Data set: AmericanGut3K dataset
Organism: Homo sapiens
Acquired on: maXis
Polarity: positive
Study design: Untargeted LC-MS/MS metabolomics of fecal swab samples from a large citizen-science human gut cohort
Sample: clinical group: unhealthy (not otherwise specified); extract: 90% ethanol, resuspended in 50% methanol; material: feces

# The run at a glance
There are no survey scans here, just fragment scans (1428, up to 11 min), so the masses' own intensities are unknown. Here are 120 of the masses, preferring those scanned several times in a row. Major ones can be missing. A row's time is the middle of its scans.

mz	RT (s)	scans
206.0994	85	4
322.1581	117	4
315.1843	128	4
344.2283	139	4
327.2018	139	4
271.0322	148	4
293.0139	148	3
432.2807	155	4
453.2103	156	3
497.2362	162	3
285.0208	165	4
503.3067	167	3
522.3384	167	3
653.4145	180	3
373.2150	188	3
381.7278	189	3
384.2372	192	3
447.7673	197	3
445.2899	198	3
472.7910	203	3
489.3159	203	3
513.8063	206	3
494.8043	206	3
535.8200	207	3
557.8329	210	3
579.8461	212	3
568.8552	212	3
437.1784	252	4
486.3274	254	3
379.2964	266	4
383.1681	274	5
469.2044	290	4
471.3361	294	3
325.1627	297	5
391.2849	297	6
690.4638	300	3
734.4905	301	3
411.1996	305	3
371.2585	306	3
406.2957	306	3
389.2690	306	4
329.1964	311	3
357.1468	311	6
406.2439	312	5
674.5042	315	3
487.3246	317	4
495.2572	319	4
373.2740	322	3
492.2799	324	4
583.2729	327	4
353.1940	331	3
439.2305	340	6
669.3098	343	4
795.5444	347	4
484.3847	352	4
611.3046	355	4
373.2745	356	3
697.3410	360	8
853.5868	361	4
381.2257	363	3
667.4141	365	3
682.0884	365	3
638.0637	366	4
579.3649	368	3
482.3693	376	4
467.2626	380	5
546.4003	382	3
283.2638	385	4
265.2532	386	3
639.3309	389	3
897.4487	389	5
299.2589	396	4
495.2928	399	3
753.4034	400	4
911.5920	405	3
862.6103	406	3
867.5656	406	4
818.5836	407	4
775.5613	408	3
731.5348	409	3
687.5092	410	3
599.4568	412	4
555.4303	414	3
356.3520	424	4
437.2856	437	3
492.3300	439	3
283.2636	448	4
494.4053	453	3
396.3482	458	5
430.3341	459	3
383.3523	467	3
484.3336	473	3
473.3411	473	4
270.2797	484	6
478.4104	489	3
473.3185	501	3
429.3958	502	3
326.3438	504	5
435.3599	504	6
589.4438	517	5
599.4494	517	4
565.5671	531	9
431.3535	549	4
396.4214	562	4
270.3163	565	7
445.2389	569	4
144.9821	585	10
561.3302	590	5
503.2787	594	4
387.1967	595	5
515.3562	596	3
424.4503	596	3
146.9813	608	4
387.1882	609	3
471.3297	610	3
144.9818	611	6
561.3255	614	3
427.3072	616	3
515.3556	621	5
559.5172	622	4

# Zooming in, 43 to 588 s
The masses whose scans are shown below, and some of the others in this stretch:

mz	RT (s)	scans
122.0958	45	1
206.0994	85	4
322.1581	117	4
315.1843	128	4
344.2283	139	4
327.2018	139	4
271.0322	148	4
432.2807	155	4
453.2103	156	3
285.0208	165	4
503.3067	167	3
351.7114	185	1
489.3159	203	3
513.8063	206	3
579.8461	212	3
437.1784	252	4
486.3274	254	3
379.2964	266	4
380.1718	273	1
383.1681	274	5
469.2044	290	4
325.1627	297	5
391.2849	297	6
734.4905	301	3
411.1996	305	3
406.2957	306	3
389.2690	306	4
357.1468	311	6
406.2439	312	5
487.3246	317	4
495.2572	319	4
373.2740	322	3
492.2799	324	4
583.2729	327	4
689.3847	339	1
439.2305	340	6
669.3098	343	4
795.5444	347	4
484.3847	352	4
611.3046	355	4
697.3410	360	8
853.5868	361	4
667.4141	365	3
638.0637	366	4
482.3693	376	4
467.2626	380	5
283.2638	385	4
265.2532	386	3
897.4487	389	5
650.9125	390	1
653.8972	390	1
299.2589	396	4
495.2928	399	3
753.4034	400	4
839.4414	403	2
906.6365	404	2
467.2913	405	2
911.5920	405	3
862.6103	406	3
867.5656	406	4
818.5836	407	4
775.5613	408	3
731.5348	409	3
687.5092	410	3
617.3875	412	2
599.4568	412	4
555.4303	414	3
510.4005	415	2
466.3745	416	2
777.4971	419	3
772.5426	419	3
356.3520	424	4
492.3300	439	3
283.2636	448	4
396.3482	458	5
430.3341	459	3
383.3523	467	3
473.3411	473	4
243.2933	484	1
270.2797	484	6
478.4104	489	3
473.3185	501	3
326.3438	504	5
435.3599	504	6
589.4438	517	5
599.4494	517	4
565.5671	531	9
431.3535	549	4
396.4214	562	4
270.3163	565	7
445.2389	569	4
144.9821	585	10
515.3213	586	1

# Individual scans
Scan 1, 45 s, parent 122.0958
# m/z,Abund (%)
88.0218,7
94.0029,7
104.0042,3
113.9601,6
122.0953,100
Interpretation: Best ion formula, uncertain: C8H12N+.

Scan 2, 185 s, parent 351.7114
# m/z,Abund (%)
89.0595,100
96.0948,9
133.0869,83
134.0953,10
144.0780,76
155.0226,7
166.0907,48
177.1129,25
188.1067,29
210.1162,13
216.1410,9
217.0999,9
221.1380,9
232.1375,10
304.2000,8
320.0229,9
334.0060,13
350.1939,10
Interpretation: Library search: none. No formula scored well. Small ions: 89.0595 C4H9O2+. Possible markers: 89.0595 (polyethylene glycol unit).

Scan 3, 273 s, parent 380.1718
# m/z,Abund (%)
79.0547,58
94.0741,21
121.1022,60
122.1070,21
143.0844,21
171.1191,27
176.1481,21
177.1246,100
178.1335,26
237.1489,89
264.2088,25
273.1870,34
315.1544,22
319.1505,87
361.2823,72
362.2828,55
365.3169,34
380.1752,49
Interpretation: Best ion formula, uncertain: C19H27N2O4S+. What was isolated is the M+1 isotope of that ion.

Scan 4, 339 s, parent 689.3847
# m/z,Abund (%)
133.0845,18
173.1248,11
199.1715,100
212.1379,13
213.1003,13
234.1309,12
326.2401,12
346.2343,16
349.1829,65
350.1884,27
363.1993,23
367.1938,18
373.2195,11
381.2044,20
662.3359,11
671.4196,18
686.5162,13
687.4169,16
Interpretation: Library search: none. No formula scored well.

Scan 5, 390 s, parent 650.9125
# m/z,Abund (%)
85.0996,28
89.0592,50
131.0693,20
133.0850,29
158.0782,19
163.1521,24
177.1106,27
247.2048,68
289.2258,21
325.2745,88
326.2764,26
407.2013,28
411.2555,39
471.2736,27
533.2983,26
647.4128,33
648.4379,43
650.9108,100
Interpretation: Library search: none. No formula scored well. Small ions: 89.0592 C4H9O2+. Possible markers: 89.0592 (polyethylene glycol unit).

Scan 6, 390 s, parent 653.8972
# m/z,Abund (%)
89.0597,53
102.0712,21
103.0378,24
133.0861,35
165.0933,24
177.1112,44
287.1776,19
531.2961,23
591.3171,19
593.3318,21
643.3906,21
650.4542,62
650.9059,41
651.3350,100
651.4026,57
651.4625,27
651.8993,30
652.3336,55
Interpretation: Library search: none. No formula scored well. Small ions: 103.0378 C4H7O3+, 89.0597 C4H9O2+. Possible markers: 89.0597 (polyethylene glycol unit).

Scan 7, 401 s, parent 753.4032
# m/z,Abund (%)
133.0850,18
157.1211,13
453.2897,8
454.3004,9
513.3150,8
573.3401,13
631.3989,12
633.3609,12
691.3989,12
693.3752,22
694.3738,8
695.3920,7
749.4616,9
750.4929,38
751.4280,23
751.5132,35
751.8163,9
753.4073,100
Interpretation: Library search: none. No formula scored well. Mass differences fit C6H12O6 to 573.3401.

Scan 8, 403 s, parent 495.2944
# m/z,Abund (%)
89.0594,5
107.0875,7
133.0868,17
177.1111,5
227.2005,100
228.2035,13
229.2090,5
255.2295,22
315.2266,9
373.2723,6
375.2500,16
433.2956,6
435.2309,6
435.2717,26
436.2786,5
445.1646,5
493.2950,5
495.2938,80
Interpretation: Best ion formula, uncertain: C25H44NaO8+. A better scan would help confirm this. Confidence 0.78.
Peak formulas, by exact mass:
  m/z 89.0594 C4H9O2+
  m/z 177.1111 C8H17O4+
  m/z 227.2005 C14H27O2+
  m/z 435.2717 C23H40NaO6+ (loss of C2H4O2)
  m/z 495.2938 C25H44NaO8+ (precursor)

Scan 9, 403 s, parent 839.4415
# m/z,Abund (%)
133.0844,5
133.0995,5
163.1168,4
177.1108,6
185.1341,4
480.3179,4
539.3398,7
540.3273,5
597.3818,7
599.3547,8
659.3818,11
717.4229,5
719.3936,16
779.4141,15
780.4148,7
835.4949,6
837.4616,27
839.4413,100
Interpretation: Best ion formula, uncertain: C41H68NaO16+. A better scan would help confirm this. Confidence 0.79.
Peak formulas, by exact mass:
  m/z 177.1108 C8H17O4+
  m/z 480.3179 C29H45NaO4+•
  m/z 539.3398 C26H51O11+
  m/z 597.3818 C29H57O12+
  m/z 599.3547 C33H52NaO8+
  m/z 659.3818 C30H59O15+
  m/z 719.3936 C37H60NaO12+
  m/z 779.4141 C39H64NaO14+ (loss of C2H4O2)
  m/z 839.4413 C41H68NaO16+ (precursor)

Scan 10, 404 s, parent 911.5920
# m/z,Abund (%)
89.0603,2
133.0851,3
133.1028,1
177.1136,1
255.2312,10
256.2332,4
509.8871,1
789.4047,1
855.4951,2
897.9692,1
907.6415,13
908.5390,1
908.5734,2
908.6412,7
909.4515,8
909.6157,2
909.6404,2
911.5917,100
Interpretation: Best ion formula, uncertain: C44H88NaO17+.

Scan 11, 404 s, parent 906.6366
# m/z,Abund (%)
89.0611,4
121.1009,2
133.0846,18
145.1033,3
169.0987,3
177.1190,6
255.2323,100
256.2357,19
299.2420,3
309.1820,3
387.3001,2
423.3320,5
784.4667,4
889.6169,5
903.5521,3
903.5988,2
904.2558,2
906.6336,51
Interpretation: [2M+NH4]+ of C31H40O2; a weak lead is Menaquinone-4, CC(C)=CCCC(C)=CCCC(C)=CCCC(C)=CCC1=C(C)C(=O)c2ccccc2C1=O or something close to it. Another ion of the same compound would help confirm this. Confidence 0.61.
Peak formulas, by exact mass:
  m/z 255.2323 C16H31O2+
  m/z 889.6169 C62H81O4+ (loss of NH3)
  m/z 906.6336 C62H84NO4+ (precursor)

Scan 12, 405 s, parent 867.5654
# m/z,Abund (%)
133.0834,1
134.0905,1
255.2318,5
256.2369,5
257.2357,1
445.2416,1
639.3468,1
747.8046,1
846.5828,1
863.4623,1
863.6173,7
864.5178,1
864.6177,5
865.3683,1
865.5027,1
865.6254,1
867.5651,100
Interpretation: Best ion formula, uncertain: C42H84NaO16+. Another ion of the same compound would help confirm this.

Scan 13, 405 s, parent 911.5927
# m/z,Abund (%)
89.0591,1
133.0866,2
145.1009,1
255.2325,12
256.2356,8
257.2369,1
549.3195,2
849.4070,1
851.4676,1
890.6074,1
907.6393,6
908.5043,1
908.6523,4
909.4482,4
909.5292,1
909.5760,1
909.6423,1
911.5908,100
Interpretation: Elutes with scan 11, and together they fit one molecule, C31H40O2, as [2M+NH4]+ there and [2M+Na]+ here. Without that clue: [M+Na]+ of C44H88O17; probably CCCCCCCCCCCCCC(=O)OCCOCCOCCOCCOCCOCCOCCOCCOCCOCCOCCOCCOCCOCCOCCO or a near isomer.

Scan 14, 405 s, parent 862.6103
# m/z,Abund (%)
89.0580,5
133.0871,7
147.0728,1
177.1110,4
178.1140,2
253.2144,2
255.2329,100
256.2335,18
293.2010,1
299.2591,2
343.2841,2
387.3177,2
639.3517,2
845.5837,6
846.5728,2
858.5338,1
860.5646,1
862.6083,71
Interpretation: [M+NH4]+ of C42H84O16; probably CCCCCCCCCCCCCC(=O)OCCOCCOCCOCCOCCOCCOCCOCCOCCOCCOCCOCCOCCOCCO or a near isomer. Confidence 0.77.
Peak formulas, by exact mass:
  m/z 177.1110 C8H17O4+
  m/z 255.2329 C16H31O2+
  m/z 845.5837 C42H85O16+ (loss of NH3)
  m/z 862.6083 C42H88NO16+ (precursor)

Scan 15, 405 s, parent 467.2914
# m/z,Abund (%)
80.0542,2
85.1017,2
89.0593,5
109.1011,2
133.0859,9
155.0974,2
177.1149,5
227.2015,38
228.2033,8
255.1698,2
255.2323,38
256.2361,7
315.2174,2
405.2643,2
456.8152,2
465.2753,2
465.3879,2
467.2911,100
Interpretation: Elutes with scan 11, and the two masses fit one molecule, C31H40O2, as [2M+NH4]+ there and [M+Na]+ here. Tentatively Menaquinone-4, CC(C)=CCCC(C)=CCCC(C)=CCCC(C)=CCC1=C(C)C(=O)c2ccccc2C1=O (C31H40O2, [M+Na]+). A better scan would help confirm this. Confidence 0.53.
Ranked candidates for C31H40O2 [M+Na]+:
  Menaquinone-4, CC(C)=CCCC(C)=CCCC(C)=CCCC(C)=CCC1=C(C)C(=O)c2ccccc2C1=O (0.53)
  not listed (0.47)
Peak formulas, by exact mass:
  m/z 85.1017 C6H13+
  m/z 109.1011 C8H13+
  m/z 227.2015 C14H27O2+
  m/z 255.1698 C16H24NaO+
  m/z 255.2323 C16H31O2+
  m/z 467.2911 C31H40NaO2+ (precursor)

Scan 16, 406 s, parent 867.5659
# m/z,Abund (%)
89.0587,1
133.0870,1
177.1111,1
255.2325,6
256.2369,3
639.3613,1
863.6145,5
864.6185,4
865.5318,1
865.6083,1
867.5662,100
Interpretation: Comes out with scan 14, and the two masses fit one molecule, C42H84O16, as [M+NH4]+ there and [M+Na]+ here. That would make the ion C42H84NaO16+.

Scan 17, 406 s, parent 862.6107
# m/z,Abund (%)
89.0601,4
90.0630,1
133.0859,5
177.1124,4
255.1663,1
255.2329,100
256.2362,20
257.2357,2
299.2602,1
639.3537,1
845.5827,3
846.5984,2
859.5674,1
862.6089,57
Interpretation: [M+NH4]+ of C42H84O16; probably CCCCCCCCCCCCCC(=O)OCCOCCOCCOCCOCCOCCOCCOCCOCCOCCOCCOCCOCCOCCO or a near isomer. Confidence 0.78.
Peak formulas, by exact mass:
  m/z 89.0601 C4H9O2+
  m/z 255.2329 C16H31O2+
  m/z 862.6089 C42H88NO16+ (precursor)

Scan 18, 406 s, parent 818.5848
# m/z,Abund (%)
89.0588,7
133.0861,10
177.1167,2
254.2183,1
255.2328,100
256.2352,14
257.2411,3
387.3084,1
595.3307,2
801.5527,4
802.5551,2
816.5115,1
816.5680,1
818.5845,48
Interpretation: [M+NH4]+ of C40H80O15; probably CCCCCCCCCCCCCC(=O)OCCOCCOCCOCCOCCOCCOCCOCCOCCOCCOCCOCCOCCO or a near isomer. Confidence 0.78.
Peak formulas, by exact mass:
  m/z 89.0588 C4H9O2+
  m/z 255.2328 C16H31O2+
  m/z 818.5845 C40H84NO15+ (precursor)

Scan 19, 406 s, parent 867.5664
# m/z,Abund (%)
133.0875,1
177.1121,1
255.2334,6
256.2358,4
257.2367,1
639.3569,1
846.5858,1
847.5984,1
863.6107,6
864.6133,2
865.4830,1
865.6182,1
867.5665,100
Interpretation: Elutes with scan 14, and together they fit one molecule, C42H84O16, as [M+NH4]+ there and [M+Na]+ here. The ion is then C42H84NaO16+.

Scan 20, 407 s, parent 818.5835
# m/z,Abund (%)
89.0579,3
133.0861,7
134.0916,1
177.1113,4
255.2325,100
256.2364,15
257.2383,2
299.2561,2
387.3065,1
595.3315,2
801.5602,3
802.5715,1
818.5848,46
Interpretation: [M+NH4]+ of C40H80O15; probably CCCCCCCCCCCCCC(=O)OCCOCCOCCOCCOCCOCCOCCOCCOCCOCCOCCOCCOCCO or a near isomer. Confidence 0.78. Class: Fatty Acyls.
Peak formulas, by exact mass:
  m/z 255.2325 C16H31O2+
  m/z 818.5848 C40H84NO15+ (precursor)

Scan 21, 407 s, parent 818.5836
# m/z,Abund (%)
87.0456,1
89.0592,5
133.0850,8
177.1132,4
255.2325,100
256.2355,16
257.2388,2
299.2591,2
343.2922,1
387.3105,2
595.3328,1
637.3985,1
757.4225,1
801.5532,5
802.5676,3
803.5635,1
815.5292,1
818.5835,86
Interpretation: [M+NH4]+ of C40H80O15; probably CCCCCCCCCCCCCC(=O)OCCOCCOCCOCCOCCOCCOCCOCCOCCOCCOCCOCCOCCO or a near isomer. Confidence 0.78. Class: Fatty Acyls.
Peak formulas, by exact mass:
  m/z 89.0592 C4H9O2+
  m/z 255.2325 C16H31O2+
  m/z 801.5532 C40H81O15+ (loss of NH3)
  m/z 818.5835 C40H84NO15+ (precursor)

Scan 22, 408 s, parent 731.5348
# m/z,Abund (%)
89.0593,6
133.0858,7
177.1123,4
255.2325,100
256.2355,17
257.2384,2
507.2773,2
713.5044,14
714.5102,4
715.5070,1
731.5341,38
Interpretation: Best ion formula, uncertain: C37H77O13+. What was isolated is the M+2 isotope of that ion. Confidence 0.62.

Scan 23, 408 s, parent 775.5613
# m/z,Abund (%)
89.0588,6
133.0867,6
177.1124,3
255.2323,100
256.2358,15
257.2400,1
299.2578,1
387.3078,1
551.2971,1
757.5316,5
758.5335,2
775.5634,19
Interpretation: Best ion formula, uncertain: C39H81O14+. What was isolated is the M+2 isotope of that ion. Confidence 0.60.

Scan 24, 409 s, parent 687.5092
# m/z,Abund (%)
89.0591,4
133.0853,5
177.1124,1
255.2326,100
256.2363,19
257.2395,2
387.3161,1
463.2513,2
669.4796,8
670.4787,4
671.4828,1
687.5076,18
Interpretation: Best ion formula, uncertain: C35H73O12+. What was isolated is the M+2 isotope of that ion. Confidence 0.66.

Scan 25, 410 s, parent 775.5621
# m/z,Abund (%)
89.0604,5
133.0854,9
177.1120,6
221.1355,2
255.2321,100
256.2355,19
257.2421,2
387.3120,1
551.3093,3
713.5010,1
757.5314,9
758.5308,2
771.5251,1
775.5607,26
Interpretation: Best ion formula, uncertain: C39H81O14+. What was isolated is the M+2 isotope of that ion. Confidence 0.61.

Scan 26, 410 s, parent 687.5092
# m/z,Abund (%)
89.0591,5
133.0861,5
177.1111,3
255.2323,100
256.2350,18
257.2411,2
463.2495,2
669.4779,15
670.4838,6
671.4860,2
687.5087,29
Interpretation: Best ion formula, uncertain: C35H73O12+. What was isolated is the M+2 isotope of that ion. Confidence 0.54.

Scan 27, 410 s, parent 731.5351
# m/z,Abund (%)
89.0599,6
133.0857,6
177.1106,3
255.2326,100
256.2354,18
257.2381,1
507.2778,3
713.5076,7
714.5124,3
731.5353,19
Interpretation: Best ion formula, uncertain: C37H77O13+. What was isolated is the M+2 isotope of that ion. Confidence 0.75.

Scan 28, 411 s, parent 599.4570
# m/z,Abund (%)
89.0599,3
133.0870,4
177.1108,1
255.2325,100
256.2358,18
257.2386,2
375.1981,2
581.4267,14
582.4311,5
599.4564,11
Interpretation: Best ion formula, uncertain: C31H65O10+. What was isolated is the M+2 isotope of that ion. Confidence 0.56.

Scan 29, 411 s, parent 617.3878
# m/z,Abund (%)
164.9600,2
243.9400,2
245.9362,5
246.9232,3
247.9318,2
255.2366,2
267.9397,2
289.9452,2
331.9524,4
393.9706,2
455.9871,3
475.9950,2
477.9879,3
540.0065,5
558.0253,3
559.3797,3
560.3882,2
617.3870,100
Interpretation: Best ion formula, uncertain: C30H58NaO11+. A better scan would help confirm this.

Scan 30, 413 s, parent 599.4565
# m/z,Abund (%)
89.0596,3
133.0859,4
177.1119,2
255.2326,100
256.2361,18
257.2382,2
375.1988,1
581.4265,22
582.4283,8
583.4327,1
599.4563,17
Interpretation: Best ion formula, uncertain: C31H65O10+. What was isolated is the M+2 isotope of that ion. Confidence 0.68.

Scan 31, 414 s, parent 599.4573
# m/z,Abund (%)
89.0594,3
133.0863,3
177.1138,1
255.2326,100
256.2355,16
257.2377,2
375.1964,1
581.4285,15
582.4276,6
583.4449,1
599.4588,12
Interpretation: Best ion formula, uncertain: C31H65O10+. What was isolated is the M+2 isotope of that ion. Confidence 0.61.

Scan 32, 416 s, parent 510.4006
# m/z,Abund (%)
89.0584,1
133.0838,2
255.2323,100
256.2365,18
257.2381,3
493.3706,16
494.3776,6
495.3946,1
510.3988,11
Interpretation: [M+NH4]+ of C26H52O8; a weak lead is CCCCCCCCCCCCCC(=O)OCCOCCOCCOCCOCCOCCO or something close to it. Confidence 0.60.
Peak formulas, by exact mass:
  m/z 255.2323 C16H31O2+
  m/z 493.3706 C26H53O8+ (loss of NH3)
  m/z 510.3988 C26H56NO8+ (precursor)

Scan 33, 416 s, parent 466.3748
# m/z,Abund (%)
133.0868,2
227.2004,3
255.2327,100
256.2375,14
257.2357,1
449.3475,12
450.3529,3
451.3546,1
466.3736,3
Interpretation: [M+NH4]+ of C24H48O7; a weak lead is CCCCCCCCCCCCCC(=O)OCCOCCOCCOCCOCCO or something close to it. Confidence 0.67.
Peak formulas, by exact mass:
  m/z 255.2327 C16H31O2+
  m/z 449.3475 C24H49O7+ (loss of NH3)
  m/z 466.3736 C24H52NO7+ (precursor)

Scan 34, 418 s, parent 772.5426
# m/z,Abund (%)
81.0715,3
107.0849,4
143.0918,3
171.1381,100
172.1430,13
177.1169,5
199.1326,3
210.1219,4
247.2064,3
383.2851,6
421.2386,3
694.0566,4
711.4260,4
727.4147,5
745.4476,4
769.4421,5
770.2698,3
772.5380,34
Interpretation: [M+NH4]+ of C38H74O14; a weak lead is CCCCCCCC(=O)OCCOCCOCCOCCOCCOCCOCCOCCOCCOCCOCCOC(=O)CCCCCCC or something close to it. A better scan would help confirm this. Confidence 0.52.
Ranked candidates for C38H74O14 [M+NH4]+:
  CCCCCCCC(=O)OCCOCCOCCOCCOCCOCCOCCOCCOCCOCCOCCOC(=O)CCCCCCC (0.23)
  CCCCCCCCCC(=O)OCCOCCOCCOCCOCCOCCOCCOCCOCCOCCOCCOC(=O)CCCCC (0.19)
  CCCCCCCC(=O)OCCOCCOCCOCCOCCOCCOCCOCCOCCOCCOCCOC(=O)C(CC)CCCC (0.11)
  CCCCC(CC)C(=O)OCCOCCOCCOCCOCCOCCOCCOCCOCCOCCOCCOC(=O)C(CC)CCCC (0.04)
  not listed (0.43)
Peak formulas, by exact mass:
  m/z 171.1381 C10H19O2+
  m/z 772.5380 C38H78NO14+ (precursor)

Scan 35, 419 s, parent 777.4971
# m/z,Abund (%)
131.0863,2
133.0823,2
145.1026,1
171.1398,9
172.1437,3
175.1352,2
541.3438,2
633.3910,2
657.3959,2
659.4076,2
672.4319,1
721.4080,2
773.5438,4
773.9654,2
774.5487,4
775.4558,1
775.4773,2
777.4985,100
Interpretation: Comes out with scan 34, and the two masses fit one molecule, C38H74O14, as [M+NH4]+ there and [M+Na]+ here. The ion is then C38H74NaO14+.

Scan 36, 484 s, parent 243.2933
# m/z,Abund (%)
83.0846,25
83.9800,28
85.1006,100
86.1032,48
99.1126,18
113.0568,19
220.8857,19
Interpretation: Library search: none. No formula scored well.

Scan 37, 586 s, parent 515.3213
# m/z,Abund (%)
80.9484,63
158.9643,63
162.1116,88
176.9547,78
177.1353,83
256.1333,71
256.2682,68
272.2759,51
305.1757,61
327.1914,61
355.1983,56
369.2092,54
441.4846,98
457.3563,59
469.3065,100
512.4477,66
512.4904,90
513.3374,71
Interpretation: Best ion formula, uncertain: C27H47O9+. A better scan would help confirm this.

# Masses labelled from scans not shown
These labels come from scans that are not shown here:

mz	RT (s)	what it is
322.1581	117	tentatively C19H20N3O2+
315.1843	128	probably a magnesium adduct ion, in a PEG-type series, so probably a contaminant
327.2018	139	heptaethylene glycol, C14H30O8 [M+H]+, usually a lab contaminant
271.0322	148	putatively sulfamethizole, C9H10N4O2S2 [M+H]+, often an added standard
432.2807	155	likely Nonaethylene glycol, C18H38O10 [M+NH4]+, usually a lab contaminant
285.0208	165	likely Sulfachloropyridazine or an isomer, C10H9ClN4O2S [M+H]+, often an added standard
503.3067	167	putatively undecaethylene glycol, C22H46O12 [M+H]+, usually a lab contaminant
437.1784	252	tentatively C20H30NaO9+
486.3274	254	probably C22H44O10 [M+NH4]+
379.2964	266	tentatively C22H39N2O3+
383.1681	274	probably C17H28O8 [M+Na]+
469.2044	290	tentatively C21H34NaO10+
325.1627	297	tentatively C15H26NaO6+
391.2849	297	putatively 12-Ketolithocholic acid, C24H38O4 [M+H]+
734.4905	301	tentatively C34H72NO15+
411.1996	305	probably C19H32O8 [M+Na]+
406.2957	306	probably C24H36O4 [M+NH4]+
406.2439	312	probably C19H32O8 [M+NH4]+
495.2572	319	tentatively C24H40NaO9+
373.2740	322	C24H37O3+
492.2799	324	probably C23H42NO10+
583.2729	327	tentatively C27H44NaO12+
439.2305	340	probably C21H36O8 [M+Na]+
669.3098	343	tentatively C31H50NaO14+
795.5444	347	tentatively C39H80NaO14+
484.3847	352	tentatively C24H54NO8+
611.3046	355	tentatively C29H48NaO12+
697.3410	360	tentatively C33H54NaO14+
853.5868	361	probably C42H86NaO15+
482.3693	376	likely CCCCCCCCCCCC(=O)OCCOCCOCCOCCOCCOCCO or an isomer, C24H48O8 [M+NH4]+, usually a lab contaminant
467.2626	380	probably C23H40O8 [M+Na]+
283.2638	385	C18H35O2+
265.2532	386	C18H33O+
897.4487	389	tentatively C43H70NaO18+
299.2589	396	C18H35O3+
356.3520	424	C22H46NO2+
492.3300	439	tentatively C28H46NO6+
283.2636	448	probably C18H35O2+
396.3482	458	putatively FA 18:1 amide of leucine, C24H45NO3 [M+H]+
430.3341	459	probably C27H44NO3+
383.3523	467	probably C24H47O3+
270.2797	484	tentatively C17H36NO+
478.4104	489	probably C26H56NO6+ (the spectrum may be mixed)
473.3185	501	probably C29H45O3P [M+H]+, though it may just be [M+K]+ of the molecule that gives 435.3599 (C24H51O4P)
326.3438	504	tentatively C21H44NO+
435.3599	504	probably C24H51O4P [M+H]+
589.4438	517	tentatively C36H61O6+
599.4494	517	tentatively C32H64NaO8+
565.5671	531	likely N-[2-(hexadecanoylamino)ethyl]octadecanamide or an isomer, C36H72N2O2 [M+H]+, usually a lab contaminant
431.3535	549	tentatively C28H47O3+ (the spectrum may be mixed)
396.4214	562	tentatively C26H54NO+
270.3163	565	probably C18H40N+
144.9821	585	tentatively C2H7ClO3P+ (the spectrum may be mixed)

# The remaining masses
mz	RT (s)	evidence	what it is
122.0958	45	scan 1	tentatively C8H12N+
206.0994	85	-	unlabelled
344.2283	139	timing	probably [M+NH4]+ of the molecule that gives 327.2018 (heptaethylene glycol), usually a lab contaminant
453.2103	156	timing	probably [M+K]+ of the molecule that gives 432.2807 (likely Nonaethylene glycol), usually a lab contaminant
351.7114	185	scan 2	unlabelled
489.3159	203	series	likely an ethoxylated polymer, one of a series with steps of C2H4O
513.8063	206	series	likely an ethoxylated polymer, one of a series with steps of C2H4O
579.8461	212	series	likely an ethoxylated polymer, one of a series with steps of C2H4O
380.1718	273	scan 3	perhaps an isotope peak of C19H27N2O4S+
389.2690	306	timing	probably [M+H]+ of the molecule that gives 406.2957 (C24H36O4)
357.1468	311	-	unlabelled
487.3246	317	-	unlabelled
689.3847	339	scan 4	unlabelled
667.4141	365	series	likely an ethoxylated polymer, one of a series with steps of C2H4O
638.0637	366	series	likely an ethoxylated polymer, one of a series with steps of C2H4O
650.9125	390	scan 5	unlabelled
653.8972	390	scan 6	unlabelled
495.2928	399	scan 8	tentatively C25H44NaO8+
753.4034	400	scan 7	unlabelled
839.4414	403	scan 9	tentatively C41H68NaO16+
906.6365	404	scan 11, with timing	tentatively Menaquinone-4 or an isomer, C31H40O2 [2M+NH4]+, though it may just be [M+NH4]+ of the molecule that gives 911.5920 (C44H88O17), usually a lab contaminant
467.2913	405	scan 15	tentatively Menaquinone-4, C31H40O2 [M+Na]+
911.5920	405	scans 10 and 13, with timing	likely CCCCCCCCCCCCCC(=O)OCCOCCOCCOCCOCCOCCOCCOCCOCCOCCOCCOCCOCCOCCOCCO or an isomer, C44H88O17 [M+Na]+, usually a lab contaminant, though it may just be [2M+Na]+ of the molecule that gives 467.2913 (tentatively Menaquinone-4)
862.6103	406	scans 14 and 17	likely CCCCCCCCCCCCCC(=O)OCCOCCOCCOCCOCCOCCOCCOCCOCCOCCOCCOCCOCCOCCO or an isomer, C42H84O16 [M+NH4]+, usually a lab contaminant
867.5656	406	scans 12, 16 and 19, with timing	probably [M+Na]+ of the molecule that gives 862.6103 (C42H84O16), usually a lab contaminant
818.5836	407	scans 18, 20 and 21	likely CCCCCCCCCCCCCC(=O)OCCOCCOCCOCCOCCOCCOCCOCCOCCOCCOCCOCCOCCO or an isomer, C40H80O15 [M+NH4]+, usually a lab contaminant
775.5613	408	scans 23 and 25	perhaps an isotope peak of C39H81O14+
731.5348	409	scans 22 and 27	perhaps an isotope peak of C37H77O13+
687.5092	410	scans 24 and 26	perhaps an isotope peak of C35H73O12+
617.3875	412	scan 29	tentatively C30H58NaO11+
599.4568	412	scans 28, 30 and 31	perhaps an isotope peak of C31H65O10+
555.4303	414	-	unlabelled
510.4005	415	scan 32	tentatively CCCCCCCCCCCCCC(=O)OCCOCCOCCOCCOCCOCCO or an isomer, C26H52O8 [M+NH4]+, usually a lab contaminant
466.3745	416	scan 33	tentatively CCCCCCCCCCCCCC(=O)OCCOCCOCCOCCOCCO or an isomer, C24H48O7 [M+NH4]+, usually a lab contaminant
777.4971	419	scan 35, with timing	probably [M+Na]+ of the molecule that gives 772.5426 (C38H74O14), usually a lab contaminant
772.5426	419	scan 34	tentatively CCCCCCCC(=O)OCCOCCOCCOCCOCCOCCOCCOCCOCCOCCOCCOC(=O)CCCCCCC or an isomer, C38H74O14 [M+NH4]+, usually a lab contaminant
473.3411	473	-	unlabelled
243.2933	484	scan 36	unlabelled
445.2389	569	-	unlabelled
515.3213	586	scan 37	tentatively C27H47O9+

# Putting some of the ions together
- At 139 s, 2 masses probably come from one molecule, heptaethylene glycol (C14H30O8), usually a lab contaminant: 327.2018 [M+H]+ and 344.2283 [M+NH4]+.
- At 155 s, 2 masses probably come from one molecule, likely Nonaethylene glycol (C18H38O10), usually a lab contaminant: 432.2807 [M+NH4]+ and 453.2103 [M+K]+.
- At 306 s, 2 masses probably come from one molecule, C24H36O4: 406.2957 [M+NH4]+ and 389.2690 [M+H]+.
- At 406 s, 2 masses probably come from one molecule, likely CCCCCCCCCCCCCC(=O)OCCOCCOCCOCCOCCOCCOCCOCCOCCOCCOCCOCCOCCOCCO or an isomer (C42H84O16), usually a lab contaminant: 862.6103 [M+NH4]+ and 867.5656 [M+Na]+.
- At 419 s, 2 masses probably come from one molecule, tentatively CCCCCCCC(=O)OCCOCCOCCOCCOCCOCCOCCOCCOCCOCCOCCOC(=O)CCCCCCC or an isomer (C38H74O14), usually a lab contaminant: 772.5426 [M+NH4]+ and 777.4971 [M+Na]+.